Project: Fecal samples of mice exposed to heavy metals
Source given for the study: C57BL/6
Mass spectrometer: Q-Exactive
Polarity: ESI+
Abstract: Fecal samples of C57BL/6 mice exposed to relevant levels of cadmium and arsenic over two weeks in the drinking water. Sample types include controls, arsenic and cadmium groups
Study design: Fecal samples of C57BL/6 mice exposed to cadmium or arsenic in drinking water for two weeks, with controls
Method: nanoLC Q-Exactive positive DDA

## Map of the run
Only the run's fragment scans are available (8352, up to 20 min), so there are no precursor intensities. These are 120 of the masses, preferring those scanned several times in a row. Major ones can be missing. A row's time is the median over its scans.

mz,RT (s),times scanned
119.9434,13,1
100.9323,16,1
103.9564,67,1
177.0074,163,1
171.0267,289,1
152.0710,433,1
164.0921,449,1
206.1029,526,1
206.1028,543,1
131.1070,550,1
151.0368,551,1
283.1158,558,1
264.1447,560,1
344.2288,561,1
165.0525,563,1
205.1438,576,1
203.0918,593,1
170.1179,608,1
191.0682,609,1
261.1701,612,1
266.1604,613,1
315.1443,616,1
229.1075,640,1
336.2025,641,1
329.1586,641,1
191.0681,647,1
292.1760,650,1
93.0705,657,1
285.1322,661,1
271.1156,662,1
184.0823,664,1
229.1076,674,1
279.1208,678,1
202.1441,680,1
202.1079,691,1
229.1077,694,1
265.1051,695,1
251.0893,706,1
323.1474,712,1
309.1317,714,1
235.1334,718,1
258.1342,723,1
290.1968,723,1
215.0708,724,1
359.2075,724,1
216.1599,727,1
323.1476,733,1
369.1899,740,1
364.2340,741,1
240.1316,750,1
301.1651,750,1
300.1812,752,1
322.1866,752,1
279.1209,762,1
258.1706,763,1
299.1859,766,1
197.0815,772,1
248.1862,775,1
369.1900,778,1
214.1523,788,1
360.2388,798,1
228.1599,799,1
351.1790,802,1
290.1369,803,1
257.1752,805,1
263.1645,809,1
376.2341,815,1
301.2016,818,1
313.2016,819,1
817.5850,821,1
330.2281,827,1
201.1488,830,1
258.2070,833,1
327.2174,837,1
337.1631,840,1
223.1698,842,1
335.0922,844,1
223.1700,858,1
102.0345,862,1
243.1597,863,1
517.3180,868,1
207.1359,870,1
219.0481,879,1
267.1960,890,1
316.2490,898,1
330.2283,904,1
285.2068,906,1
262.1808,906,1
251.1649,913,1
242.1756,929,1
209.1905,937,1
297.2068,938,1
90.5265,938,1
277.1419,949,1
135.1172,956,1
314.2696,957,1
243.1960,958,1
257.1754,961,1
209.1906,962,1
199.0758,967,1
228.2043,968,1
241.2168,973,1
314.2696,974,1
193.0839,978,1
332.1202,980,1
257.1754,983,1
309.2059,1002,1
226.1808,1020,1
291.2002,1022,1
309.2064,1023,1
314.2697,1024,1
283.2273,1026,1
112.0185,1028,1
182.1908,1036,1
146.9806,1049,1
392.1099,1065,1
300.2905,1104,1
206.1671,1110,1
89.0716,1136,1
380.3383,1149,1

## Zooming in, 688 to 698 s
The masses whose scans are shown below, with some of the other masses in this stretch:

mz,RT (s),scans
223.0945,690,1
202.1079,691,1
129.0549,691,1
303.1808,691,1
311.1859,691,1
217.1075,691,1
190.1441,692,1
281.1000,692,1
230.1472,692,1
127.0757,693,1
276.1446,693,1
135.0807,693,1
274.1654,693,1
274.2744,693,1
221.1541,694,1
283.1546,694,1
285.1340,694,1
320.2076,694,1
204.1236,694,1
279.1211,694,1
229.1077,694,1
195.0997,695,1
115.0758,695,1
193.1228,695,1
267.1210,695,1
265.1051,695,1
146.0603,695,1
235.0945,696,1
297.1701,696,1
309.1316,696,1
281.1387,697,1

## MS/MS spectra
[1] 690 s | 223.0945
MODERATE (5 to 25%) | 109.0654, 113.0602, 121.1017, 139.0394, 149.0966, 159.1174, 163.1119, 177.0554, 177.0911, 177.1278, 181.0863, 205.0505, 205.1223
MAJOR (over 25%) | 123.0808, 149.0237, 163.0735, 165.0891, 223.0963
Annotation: Ion formula probably C10H16NaO4+.
Annotated peaks: 109.0654 C7H9O+ | 113.0602 C6H9O2+ | 121.1017 C9H13+ | 139.0394 C7H7O3+ | 149.0966 C10H13O+ | 163.0735 C8H12NaO2+ (C2H4O2 lost) | 165.0891 C8H14NaO2+ (C2H2O2 lost) | 181.0863 C10H13O3+ | 223.0963 C10H16NaO4+ precursor

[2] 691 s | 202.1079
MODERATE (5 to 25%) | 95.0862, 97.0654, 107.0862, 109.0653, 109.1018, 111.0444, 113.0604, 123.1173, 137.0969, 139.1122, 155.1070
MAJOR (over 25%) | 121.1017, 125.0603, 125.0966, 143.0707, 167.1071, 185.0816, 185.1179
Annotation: C9H16NO4+; most likely C9H12O4 as [M+NH4]+. No structure assigned.
Annotated peaks: 95.0862 C7H11+ | 97.0654 C6H9O+ | 107.0862 C8H11+ (CH5NO4 lost) | 109.0653 C7H9O+ (C2H7NO3 lost) | 109.1018 C8H13+ (CH3NO4 lost) | 111.0444 C6H7O2+ (C3H9NO2 lost) | 113.0604 C6H9O2+ (C3H7NO2 lost) | 125.0603 C7H9O2+ (C2H7NO2 lost) | 125.0966 C8H13O+ (CH3NO3 lost) | 143.0707 C7H11O3+ (C2H5NO lost) | 185.0816 C9H13O4+ (NH3 lost)

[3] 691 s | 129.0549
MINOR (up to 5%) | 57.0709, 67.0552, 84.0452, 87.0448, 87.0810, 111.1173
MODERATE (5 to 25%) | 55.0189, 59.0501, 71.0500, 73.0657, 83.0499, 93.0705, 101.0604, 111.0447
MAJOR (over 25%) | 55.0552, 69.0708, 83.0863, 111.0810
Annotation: The ion is C6H9O3+. May be an in-source fragment.
Annotated peaks: 55.0189 C3H3O+ (C3H6O2 lost) | 55.0552 C4H7+ (C2H2O3 lost) | 59.0501 C3H7O+ (C3H2O2 lost) | 71.0500 C4H7O+ (C2H2O2 lost) | 73.0657 C4H9O+ (C2O2 lost) | 83.0499 C5H7O+ (CH2O2 lost) | 87.0448 C4H7O2+ (C2H2O lost) | 101.0604 C5H9O2+ (CO lost) | 111.0447 C6H7O2+ (H2O lost)

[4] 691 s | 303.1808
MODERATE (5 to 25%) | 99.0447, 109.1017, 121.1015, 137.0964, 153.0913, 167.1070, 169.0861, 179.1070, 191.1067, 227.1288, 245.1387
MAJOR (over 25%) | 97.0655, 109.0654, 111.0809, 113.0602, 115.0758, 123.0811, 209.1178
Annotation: Ion formula probably C15H27O6+.
Annotated peaks: 97.0655 C6H9O+ | 99.0447 C5H7O2+ | 109.0654 C7H9O+ | 109.1017 C8H13+ | 111.0809 C7H11O+ | 113.0602 C6H9O2+ | 115.0758 C6H11O2+ | 121.1015 C9H13+ | 137.0964 C9H13O+ | 153.0913 C9H13O2+ | 167.1070 C10H15O2+ | 169.0861 C9H13O3+ | 209.1178 C12H17O3+ | 227.1288 C12H19O4+ (C3H8O2 lost) | 245.1387 C12H21O5+ (C3H6O lost)

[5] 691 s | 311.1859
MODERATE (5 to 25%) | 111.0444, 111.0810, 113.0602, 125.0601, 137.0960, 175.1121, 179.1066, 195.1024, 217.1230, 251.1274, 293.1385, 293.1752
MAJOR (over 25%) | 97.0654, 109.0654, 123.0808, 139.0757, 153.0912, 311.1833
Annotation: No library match. Ranked ion formulas (unconfirmed): C17H27O5+, score 0.90. If C17H27O5+: assigned product ions: 293.1752 C17H25O4+, 217.1230 C14H17O2+, 195.1024 C11H15O3+, 175.1121 C12H15O+, 153.0912 C9H13O2+, 139.0757 C8H11O2+, 137.0960 C9H13O+, 125.0601 C7H9O2+, 113.0602 C6H9O2+, 111.0810 C7H11O+, 111.0444 C6H7O2+, 109.0654 C7H9O+, 97.0654 C6H9O+. Precursor loses H2O to 293.1752.

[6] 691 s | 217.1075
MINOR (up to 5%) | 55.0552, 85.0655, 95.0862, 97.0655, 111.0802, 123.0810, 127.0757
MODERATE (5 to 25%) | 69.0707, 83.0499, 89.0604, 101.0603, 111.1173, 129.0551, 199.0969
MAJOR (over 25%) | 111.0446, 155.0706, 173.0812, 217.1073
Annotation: Tentatively Lactone G (AA-DEG), O=C1CCCCC(=O)OCCOCCO1 (C10H16O5, [M+H]+).
Annotated peaks: 55.0552 C4H7+ | 69.0707 C5H9+ | 83.0499 C5H7O+ | 89.0604 C4H9O2+ | 101.0603 C5H9O2+ | 111.0446 C6H7O2+ | 111.0802 C7H11O+ | 111.1173 C8H15+ | 129.0551 C6H9O3+ (C4H8O2 lost) | 155.0706 C8H11O3+ (C2H6O2 lost) | 173.0812 C8H13O4+ (C2H4O lost) | 199.0969 C10H15O4+ (H2O lost) | 217.1073 C10H17O5+ precursor
Ranked candidates for C10H16O5 [M+H]+: 61% Lactone G (AA-DEG), O=C1CCCCC(=O)OCCOCCO1 | 39% none of these

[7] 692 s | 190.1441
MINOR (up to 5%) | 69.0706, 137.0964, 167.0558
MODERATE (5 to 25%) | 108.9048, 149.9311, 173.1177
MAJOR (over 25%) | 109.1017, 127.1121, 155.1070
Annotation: The ion is C9H20NO3+.
Annotated peaks: 109.1017 C8H13+ | 127.1121 C8H15O+ (CH5NO2 lost) | 155.1070 C9H15O2+ (H2O + NH3 lost) | 173.1177 C9H17O3+ (NH3 lost)

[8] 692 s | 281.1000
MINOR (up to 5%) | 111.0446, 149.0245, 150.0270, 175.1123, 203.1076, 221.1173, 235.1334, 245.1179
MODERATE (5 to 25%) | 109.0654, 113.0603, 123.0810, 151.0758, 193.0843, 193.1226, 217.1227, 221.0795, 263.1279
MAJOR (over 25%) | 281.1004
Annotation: C12H18NaO6+; most likely C12H18O6 as [M+Na]+. No structure assigned.
Annotated peaks: 109.0654 C7H9O+ | 111.0446 C6H7O2+ | 113.0603 C6H9O2+ | 149.0245 C8H5O3+ | 151.0758 C9H11O2+ | 193.0843 C9H14NaO3+ (C3H4O3 lost) | 221.0795 C10H14NaO4+ (C2H4O2 lost) | 281.1004 C12H18NaO6+ precursor

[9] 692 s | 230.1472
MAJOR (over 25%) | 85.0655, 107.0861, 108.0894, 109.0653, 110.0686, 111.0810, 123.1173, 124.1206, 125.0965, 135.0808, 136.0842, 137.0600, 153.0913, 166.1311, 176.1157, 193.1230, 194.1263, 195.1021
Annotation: C12H21O4+; most likely C12H20O4 as [M+H]+. No structure assigned. The selected precursor is its M+1 isotope peak.

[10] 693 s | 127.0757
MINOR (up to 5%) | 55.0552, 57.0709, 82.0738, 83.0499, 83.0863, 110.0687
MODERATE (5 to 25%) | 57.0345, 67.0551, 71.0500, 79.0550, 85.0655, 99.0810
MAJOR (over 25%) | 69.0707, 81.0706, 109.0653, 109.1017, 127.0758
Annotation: C7H11O2+; most likely C7H10O2 as [M+H]+. No structure assigned.
Annotated peaks: 57.0345 C3H5O+ (C4H6O lost) | 57.0709 C4H9+ (C3H2O2 lost) | 67.0551 C5H7+ (C2H4O2 lost) | 69.0707 C5H9+ (C2H2O2 lost) | 71.0500 C4H7O+ (C3H4O lost) | 79.0550 C6H7+ (CH4O2 lost) | 81.0706 C6H9+ (CH2O2 lost) | 83.0499 C5H7O+ (C2H4O lost) | 85.0655 C5H9O+ (C2H2O lost) | 99.0810 C6H11O+ (CO lost) | 109.0653 C7H9O+ (H2O lost) | 127.0758 C7H11O2+ precursor

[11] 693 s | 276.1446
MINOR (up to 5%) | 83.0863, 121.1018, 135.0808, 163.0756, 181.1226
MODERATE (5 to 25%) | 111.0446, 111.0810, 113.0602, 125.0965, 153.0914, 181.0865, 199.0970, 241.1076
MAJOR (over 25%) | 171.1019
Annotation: C12H22NO6+; most likely C12H18O6 as [M+NH4]+. No structure assigned.
Annotated peaks: 111.0446 C6H7O2+ | 111.0810 C7H11O+ | 113.0602 C6H9O2+ | 125.0965 C8H13O+ | 153.0914 C9H13O2+ | 171.1019 C9H15O3+ | 181.0865 C10H13O3+ | 199.0970 C10H15O4+ (C2H7NO2 lost) | 241.1076 C12H17O5+ (H2O + NH3 lost)

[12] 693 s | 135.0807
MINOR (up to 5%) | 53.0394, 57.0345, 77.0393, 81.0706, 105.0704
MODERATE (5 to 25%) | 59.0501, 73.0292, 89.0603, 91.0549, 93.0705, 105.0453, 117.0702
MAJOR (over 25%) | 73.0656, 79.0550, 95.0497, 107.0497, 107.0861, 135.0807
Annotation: The ion is C9H11O+.
Annotated peaks: 57.0345 C3H5O+ (C6H6 lost) | 59.0501 C3H7O+ (C6H4 lost) | 77.0393 C6H5+ (C3H6O lost) | 79.0550 C6H7+ (C3H4O lost) | 91.0549 C7H7+ (C2H4O lost) | 93.0705 C7H9+ (C2H2O lost) | 95.0497 C6H7O+ (C3H4 lost) | 105.0704 C8H9+ (CH2O lost) | 107.0497 C7H7O+ (C2H4 lost) | 107.0861 C8H11+ (CO lost) | 117.0702 C9H9+ (H2O lost) | 135.0807 C9H11O+ precursor

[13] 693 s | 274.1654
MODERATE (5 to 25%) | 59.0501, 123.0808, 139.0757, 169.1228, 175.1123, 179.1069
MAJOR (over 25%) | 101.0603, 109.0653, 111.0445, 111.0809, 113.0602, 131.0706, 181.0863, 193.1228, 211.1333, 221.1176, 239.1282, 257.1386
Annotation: The ion is C13H24NO5+.
Annotated peaks: 59.0501 C3H7O+ | 101.0603 C5H9O2+ | 109.0653 C7H9O+ | 111.0445 C6H7O2+ | 111.0809 C7H11O+ | 113.0602 C6H9O2+ | 131.0706 C6H11O3+ | 139.0757 C8H11O2+ | 169.1228 C10H17O2+ | 175.1123 C12H15O+ | 179.1069 C11H15O2+ | 181.0863 C10H13O3+ | 193.1228 C12H17O2+ | 211.1333 C12H19O3+ (CH5NO2 lost) | 221.1176 C13H17O3+ (2 H2O + NH3 lost) | 239.1282 C13H19O4+ (H2O + NH3 lost) | 257.1386 C13H21O5+ (NH3 lost)

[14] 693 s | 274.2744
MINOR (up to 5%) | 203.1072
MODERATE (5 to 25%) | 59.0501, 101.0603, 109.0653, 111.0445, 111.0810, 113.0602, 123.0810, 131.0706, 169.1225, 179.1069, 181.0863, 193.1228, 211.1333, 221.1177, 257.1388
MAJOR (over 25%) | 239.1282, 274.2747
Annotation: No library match. Formula: undetermined. Low-mass fragments fit 59.0501 C3H7O+.

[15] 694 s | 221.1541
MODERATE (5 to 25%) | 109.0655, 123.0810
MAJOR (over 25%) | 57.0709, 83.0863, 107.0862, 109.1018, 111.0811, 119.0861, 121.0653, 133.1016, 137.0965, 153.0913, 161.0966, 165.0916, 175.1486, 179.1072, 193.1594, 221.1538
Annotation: The ion is C14H21O2+.
Annotated peaks: 57.0709 C4H9+ | 83.0863 C6H11+ | 107.0862 C8H11+ | 109.0655 C7H9O+ | 109.1018 C8H13+ | 111.0811 C7H11O+ | 119.0861 C9H11+ | 121.0653 C8H9O+ | 133.1016 C10H13+ (C4H8O2 lost) | 137.0965 C9H13O+ (C5H8O lost) | 153.0913 C9H13O2+ (C5H8 lost) | 161.0966 C11H13O+ (C3H8O lost) | 165.0916 C10H13O2+ (C4H8 lost) | 175.1486 C13H19+ (CH2O2 lost) | 179.1072 C11H15O2+ (C3H6 lost) | 193.1594 C13H21O+ (CO lost) | 221.1538 C14H21O2+ precursor

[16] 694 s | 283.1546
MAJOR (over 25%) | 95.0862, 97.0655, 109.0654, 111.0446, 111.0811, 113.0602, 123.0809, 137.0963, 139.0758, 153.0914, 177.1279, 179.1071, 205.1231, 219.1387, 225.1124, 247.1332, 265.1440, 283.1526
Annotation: C15H23O5+; most likely C15H22O5 as [M+H]+. No structure assigned.
Annotated peaks: 95.0862 C7H11+ | 97.0655 C6H9O+ | 109.0654 C7H9O+ | 111.0446 C6H7O2+ | 111.0811 C7H11O+ | 113.0602 C6H9O2+ | 137.0963 C9H13O+ | 139.0758 C8H11O2+ | 153.0914 C9H13O2+ | 177.1279 C12H17O+ | 179.1071 C11H15O2+ | 205.1231 C13H17O2+ (C2H6O3 lost) | 219.1387 C14H19O2+ (CH2O2 + H2O lost) | 225.1124 C12H17O4+ (C3H6O lost) | 247.1332 C15H19O3+ (2 H2O lost) | 265.1440 C15H21O4+ (H2O lost) | 283.1526 C15H23O5+ precursor

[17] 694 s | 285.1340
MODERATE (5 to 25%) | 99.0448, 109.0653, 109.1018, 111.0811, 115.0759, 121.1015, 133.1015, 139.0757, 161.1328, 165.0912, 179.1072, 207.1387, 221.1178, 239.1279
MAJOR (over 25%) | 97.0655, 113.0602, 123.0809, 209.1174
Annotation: Ion formula probably C14H21O6+.
Annotated peaks: 97.0655 C6H9O+ | 99.0448 C5H7O2+ | 109.0653 C7H9O+ | 109.1018 C8H13+ | 111.0811 C7H11O+ | 113.0602 C6H9O2+ | 115.0759 C6H11O2+ | 121.1015 C9H13+ | 133.1015 C10H13+ | 139.0757 C8H11O2+ | 161.1328 C12H17+ | 165.0912 C10H13O2+ | 179.1072 C11H15O2+ | 207.1387 C13H19O2+ (CH2O4 lost) | 209.1174 C12H17O3+ (C2H4O3 lost) | 221.1178 C13H17O3+ (CH2O2 + H2O lost)

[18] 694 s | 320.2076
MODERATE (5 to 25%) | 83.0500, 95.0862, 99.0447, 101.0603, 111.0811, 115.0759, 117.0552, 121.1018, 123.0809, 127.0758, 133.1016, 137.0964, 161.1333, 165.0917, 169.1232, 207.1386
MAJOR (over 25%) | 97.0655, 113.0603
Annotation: C15H30NO6+; most likely C15H26O6 as [M+NH4]+. No structure assigned.
Annotated peaks: 83.0500 C5H7O+ | 95.0862 C7H11+ | 97.0655 C6H9O+ | 99.0447 C5H7O2+ | 101.0603 C5H9O2+ | 111.0811 C7H11O+ | 113.0603 C6H9O2+ | 115.0759 C6H11O2+ | 117.0552 C5H9O3+ | 121.1018 C9H13+ | 127.0758 C7H11O2+ | 133.1016 C10H13+ | 137.0964 C9H13O+ | 161.1333 C12H17+ | 165.0917 C10H13O2+ | 169.1232 C10H17O2+ | 207.1386 C13H19O2+

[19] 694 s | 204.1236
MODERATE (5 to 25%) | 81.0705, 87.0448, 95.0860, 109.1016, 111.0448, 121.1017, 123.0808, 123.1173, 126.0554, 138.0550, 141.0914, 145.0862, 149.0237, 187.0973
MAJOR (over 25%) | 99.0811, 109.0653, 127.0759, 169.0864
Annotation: The ion is C9H18NO4+.
Annotated peaks: 81.0705 C6H9+ | 87.0448 C4H7O2+ | 95.0860 C7H11+ | 99.0811 C6H11O+ | 109.0653 C7H9O+ | 109.1016 C8H13+ (CH5NO4 lost) | 111.0448 C6H7O2+ | 127.0759 C7H11O2+ (C2H7NO2 lost) | 141.0914 C8H13O2+ (CH5NO2 lost) | 145.0862 C7H13O3+ (C2H5NO lost) | 169.0864 C9H13O3+ (H2O + NH3 lost) | 187.0973 C9H15O4+ (NH3 lost)

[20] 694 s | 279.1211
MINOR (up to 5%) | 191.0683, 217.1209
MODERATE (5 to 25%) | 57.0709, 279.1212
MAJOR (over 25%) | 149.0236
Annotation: The ion is C13H20NaO5+. Another ion of the same compound would help confirm this.
Annotated peaks: 57.0709 C4H9+ | 149.0236 C8H5O3+ | 279.1212 C13H20NaO5+ precursor

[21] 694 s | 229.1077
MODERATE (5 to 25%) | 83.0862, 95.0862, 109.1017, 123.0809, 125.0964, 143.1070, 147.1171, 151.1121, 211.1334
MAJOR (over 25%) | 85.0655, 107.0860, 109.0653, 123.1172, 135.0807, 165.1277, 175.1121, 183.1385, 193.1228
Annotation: C11H17O5+; most likely C11H16O5 as [M+H]+. No structure assigned.
Annotated peaks: 83.0862 C6H11+ | 85.0655 C5H9O+ | 95.0862 C7H11+ | 107.0860 C8H11+ | 109.0653 C7H9O+ | 109.1017 C8H13+ | 123.1172 C9H15+ | 125.0964 C8H13O+ | 135.0807 C9H11O+ (C2H6O4 lost) | 143.1070 C8H15O2+ (C3H2O3 lost) | 151.1121 C10H15O+ (CH2O4 lost)

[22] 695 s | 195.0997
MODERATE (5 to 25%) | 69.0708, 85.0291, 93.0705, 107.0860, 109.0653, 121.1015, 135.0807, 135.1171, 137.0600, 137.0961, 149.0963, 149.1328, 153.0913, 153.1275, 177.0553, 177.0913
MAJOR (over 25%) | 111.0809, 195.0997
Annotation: Ion formula probably C9H16NaO3+. The call may need more than this one scan.
Annotated peaks: 69.0708 C5H9+ | 85.0291 C4H5O2+ | 93.0705 C7H9+ | 107.0860 C8H11+ | 109.0653 C7H9O+ | 111.0809 C7H11O+ (C2H5NaO2 lost) | 121.1015 C9H13+ | 135.0807 C9H11O+ | 137.0961 C9H13O+ | 153.0913 C9H13O2+ | 195.0997 C9H16NaO3+ precursor

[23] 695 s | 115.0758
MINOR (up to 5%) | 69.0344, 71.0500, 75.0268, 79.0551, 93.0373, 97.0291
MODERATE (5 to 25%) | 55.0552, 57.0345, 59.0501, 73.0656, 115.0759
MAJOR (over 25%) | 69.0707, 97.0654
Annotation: The ion is C6H11O2+.
Annotated peaks: 55.0552 C4H7+ (C2H4O2 lost) | 57.0345 C3H5O+ (C3H6O lost) | 59.0501 C3H7O+ (C3H4O lost) | 69.0707 C5H9+ (CH2O2 lost) | 73.0656 C4H9O+ (C2H2O lost) | 97.0654 C6H9O+ (H2O lost) | 115.0759 C6H11O2+ precursor

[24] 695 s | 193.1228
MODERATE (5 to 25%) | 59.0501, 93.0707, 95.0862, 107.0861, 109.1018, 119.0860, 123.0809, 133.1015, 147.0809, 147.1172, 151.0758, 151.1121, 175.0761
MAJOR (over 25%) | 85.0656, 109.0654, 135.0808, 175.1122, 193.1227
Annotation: The ion is C12H17O2+.
Annotated peaks: 59.0501 C3H7O+ | 85.0656 C5H9O+ | 93.0707 C7H9+ | 95.0862 C7H11+ (C5H6O2 lost) | 107.0861 C8H11+ (C4H6O2 lost) | 109.0654 C7H9O+ (C5H8O lost) | 109.1018 C8H13+ (C4H4O2 lost) | 119.0860 C9H11+ (C3H6O2 lost) | 133.1015 C10H13+ (C2H4O2 lost) | 135.0808 C9H11O+ (C3H6O lost) | 147.0809 C10H11O+ (C2H6O lost) | 147.1172 C11H15+ (CH2O2 lost) | 151.0758 C9H11O2+ (C3H6 lost) | 151.1121 C10H15O+ (C2H2O lost) | 175.1122 C12H15O+ (H2O lost) | 193.1227 C12H17O2+ precursor

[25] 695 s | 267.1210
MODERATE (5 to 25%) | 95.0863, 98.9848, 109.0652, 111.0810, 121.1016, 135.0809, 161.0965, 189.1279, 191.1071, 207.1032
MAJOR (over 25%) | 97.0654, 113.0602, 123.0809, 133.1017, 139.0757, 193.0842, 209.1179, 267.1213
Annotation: Ion formula probably C12H20NaO5+.
Annotated peaks: 95.0863 C7H11+ | 97.0654 C6H9O+ | 109.0652 C7H9O+ | 111.0810 C7H11O+ | 113.0602 C6H9O2+ | 121.1016 C9H13+ | 133.1017 C10H13+ | 135.0809 C9H11O+ | 139.0757 C8H11O2+ | 161.0965 C11H13O+ | 191.1071 C12H15O2+ | 193.0842 C9H14NaO3+ (C3H6O2 lost) | 207.1032 C12H15O3+ | 209.1179 C12H17O3+ | 267.1213 C12H20NaO5+ precursor

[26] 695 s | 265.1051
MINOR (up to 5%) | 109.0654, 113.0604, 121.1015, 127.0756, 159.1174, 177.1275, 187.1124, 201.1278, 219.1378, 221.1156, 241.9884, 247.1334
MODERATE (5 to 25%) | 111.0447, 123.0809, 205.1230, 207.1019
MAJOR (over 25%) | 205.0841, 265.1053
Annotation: C12H18NaO5+; most likely C12H18O5 as [M+Na]+. No structure assigned.
Annotated peaks: 111.0447 C6H7O2+ | 205.0841 C10H14NaO3+ (C2H4O2 lost) | 207.1019 C12H15O3+ | 265.1053 C12H18NaO5+ precursor

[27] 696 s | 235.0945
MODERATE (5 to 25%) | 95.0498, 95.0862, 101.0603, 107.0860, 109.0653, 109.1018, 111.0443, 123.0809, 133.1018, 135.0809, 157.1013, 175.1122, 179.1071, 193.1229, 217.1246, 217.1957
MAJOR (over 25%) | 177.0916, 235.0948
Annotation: C11H16NaO4+; most likely C11H16O4 as [M+Na]+. No structure assigned. Another ion of the same compound would help confirm this.
Annotated peaks: 95.0498 C6H7O+ | 95.0862 C7H11+ | 101.0603 C5H9O2+ | 107.0860 C8H11+ | 109.0653 C7H9O+ | 109.1018 C8H13+ | 111.0443 C6H7O2+ | 133.1018 C10H13+ | 135.0809 C9H11O+ | 177.0916 C11H13O2+ | 235.0948 C11H16NaO4+ precursor

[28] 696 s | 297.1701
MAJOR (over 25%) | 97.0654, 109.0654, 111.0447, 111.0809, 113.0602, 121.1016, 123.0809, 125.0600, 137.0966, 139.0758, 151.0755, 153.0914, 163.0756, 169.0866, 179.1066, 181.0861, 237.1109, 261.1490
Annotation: C16H25O5+; most likely C16H24O5 as [M+H]+. No structure assigned.
Annotated peaks: 97.0654 C6H9O+ | 109.0654 C7H9O+ | 111.0447 C6H7O2+ | 111.0809 C7H11O+ | 113.0602 C6H9O2+ | 121.1016 C9H13+ | 125.0600 C7H9O2+ | 137.0966 C9H13O+ | 139.0758 C8H11O2+ | 151.0755 C9H11O2+ | 153.0914 C9H13O2+ | 163.0756 C10H11O2+ | 169.0866 C9H13O3+ | 181.0861 C10H13O3+ | 261.1490 C16H21O3+ (2 H2O lost)

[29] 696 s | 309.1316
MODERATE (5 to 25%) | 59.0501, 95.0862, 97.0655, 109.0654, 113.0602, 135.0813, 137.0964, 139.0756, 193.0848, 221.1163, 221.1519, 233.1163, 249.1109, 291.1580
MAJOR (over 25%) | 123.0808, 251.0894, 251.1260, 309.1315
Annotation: Ion formula probably C14H22NaO6+.
Annotated peaks: 59.0501 C3H7O+ | 95.0862 C7H11+ | 97.0655 C6H9O+ | 109.0654 C7H9O+ | 113.0602 C6H9O2+ | 135.0813 C9H11O+ | 137.0964 C9H13O+ | 139.0756 C8H11O2+ | 193.0848 C9H14NaO3+ | 221.1163 C11H18NaO3+ (C3H4O3 lost) | 221.1519 C12H22NaO2+ (C2O4 lost) | 233.1163 C12H18NaO3+ (C2H4O3 lost) | 249.1109 C12H18NaO4+ (C2H4O2 lost) | 251.0894 C11H16NaO5+ (C3H6O lost) | 251.1260 C12H20NaO4+ (C2H2O2 lost) | 309.1315 C14H22NaO6+ precursor

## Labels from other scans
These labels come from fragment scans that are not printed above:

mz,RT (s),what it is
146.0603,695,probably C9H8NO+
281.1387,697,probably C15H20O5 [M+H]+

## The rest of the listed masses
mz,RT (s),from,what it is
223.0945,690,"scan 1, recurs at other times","tentatively C10H16NaO4+ (perhaps background, or a peak's tail)"
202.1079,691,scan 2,probably C9H12O4 [M+NH4]+
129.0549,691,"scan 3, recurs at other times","C6H9O3+ (perhaps background, or a peak's tail)"
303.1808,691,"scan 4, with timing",probably [M+H]+ of the molecule that gives 320.2076 (C15H26O6)
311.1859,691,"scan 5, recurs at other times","not assigned (perhaps background, or a peak's tail)"
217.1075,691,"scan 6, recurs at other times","tentatively Lactone G (AA-DEG), C10H16O5 [M+H]+, usually a lab contaminant (perhaps background, or a peak's tail)"
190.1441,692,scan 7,C9H20NO3+
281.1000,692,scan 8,probably C12H18O6 [M+Na]+
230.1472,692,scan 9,perhaps an isotope peak of C12H21O4+
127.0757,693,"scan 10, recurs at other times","probably C7H10O2 [M+H]+ (perhaps background, or a peak's tail)"
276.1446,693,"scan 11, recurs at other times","probably C12H18O6 [M+NH4]+ (perhaps background, or a peak's tail)"
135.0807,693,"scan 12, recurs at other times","C9H11O+ (perhaps background, or a peak's tail)"
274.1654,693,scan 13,C13H24NO5+
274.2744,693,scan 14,not assigned
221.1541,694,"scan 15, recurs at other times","C14H21O2+ (perhaps background, or a peak's tail)"
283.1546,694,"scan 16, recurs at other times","probably C15H22O5 [M+H]+ (perhaps background, or a peak's tail)"
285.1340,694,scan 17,tentatively C14H21O6+
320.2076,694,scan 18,probably C15H26O6 [M+NH4]+
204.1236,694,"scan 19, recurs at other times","C9H18NO4+ (perhaps background, or a peak's tail)"
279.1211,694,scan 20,"probably C13H20NaO5+, in a PEG-type series, so probably a contaminant"
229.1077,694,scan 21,probably C11H16O5 [M+H]+
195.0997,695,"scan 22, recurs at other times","tentatively C9H16NaO3+ (perhaps background, or a peak's tail)"
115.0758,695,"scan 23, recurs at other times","C6H11O2+ (perhaps background, or a peak's tail)"
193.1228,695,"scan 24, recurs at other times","C12H17O2+ (perhaps background, or a peak's tail)"
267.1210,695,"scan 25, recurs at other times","tentatively C12H20NaO5+ (perhaps background, or a peak's tail)"
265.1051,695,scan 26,probably C12H18O5 [M+Na]+
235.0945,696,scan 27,"probably C11H16O4 [M+Na]+, in a PEG-type series, so probably a contaminant"
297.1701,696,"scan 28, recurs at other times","probably C16H24O5 [M+H]+ (perhaps background, or a peak's tail)"
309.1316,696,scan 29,tentatively C14H22NaO6+

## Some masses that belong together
- At 694 s, 2 masses probably come from one molecule, C15H26O6: 320.2076 [M+NH4]+ and 303.1808 [M+H]+.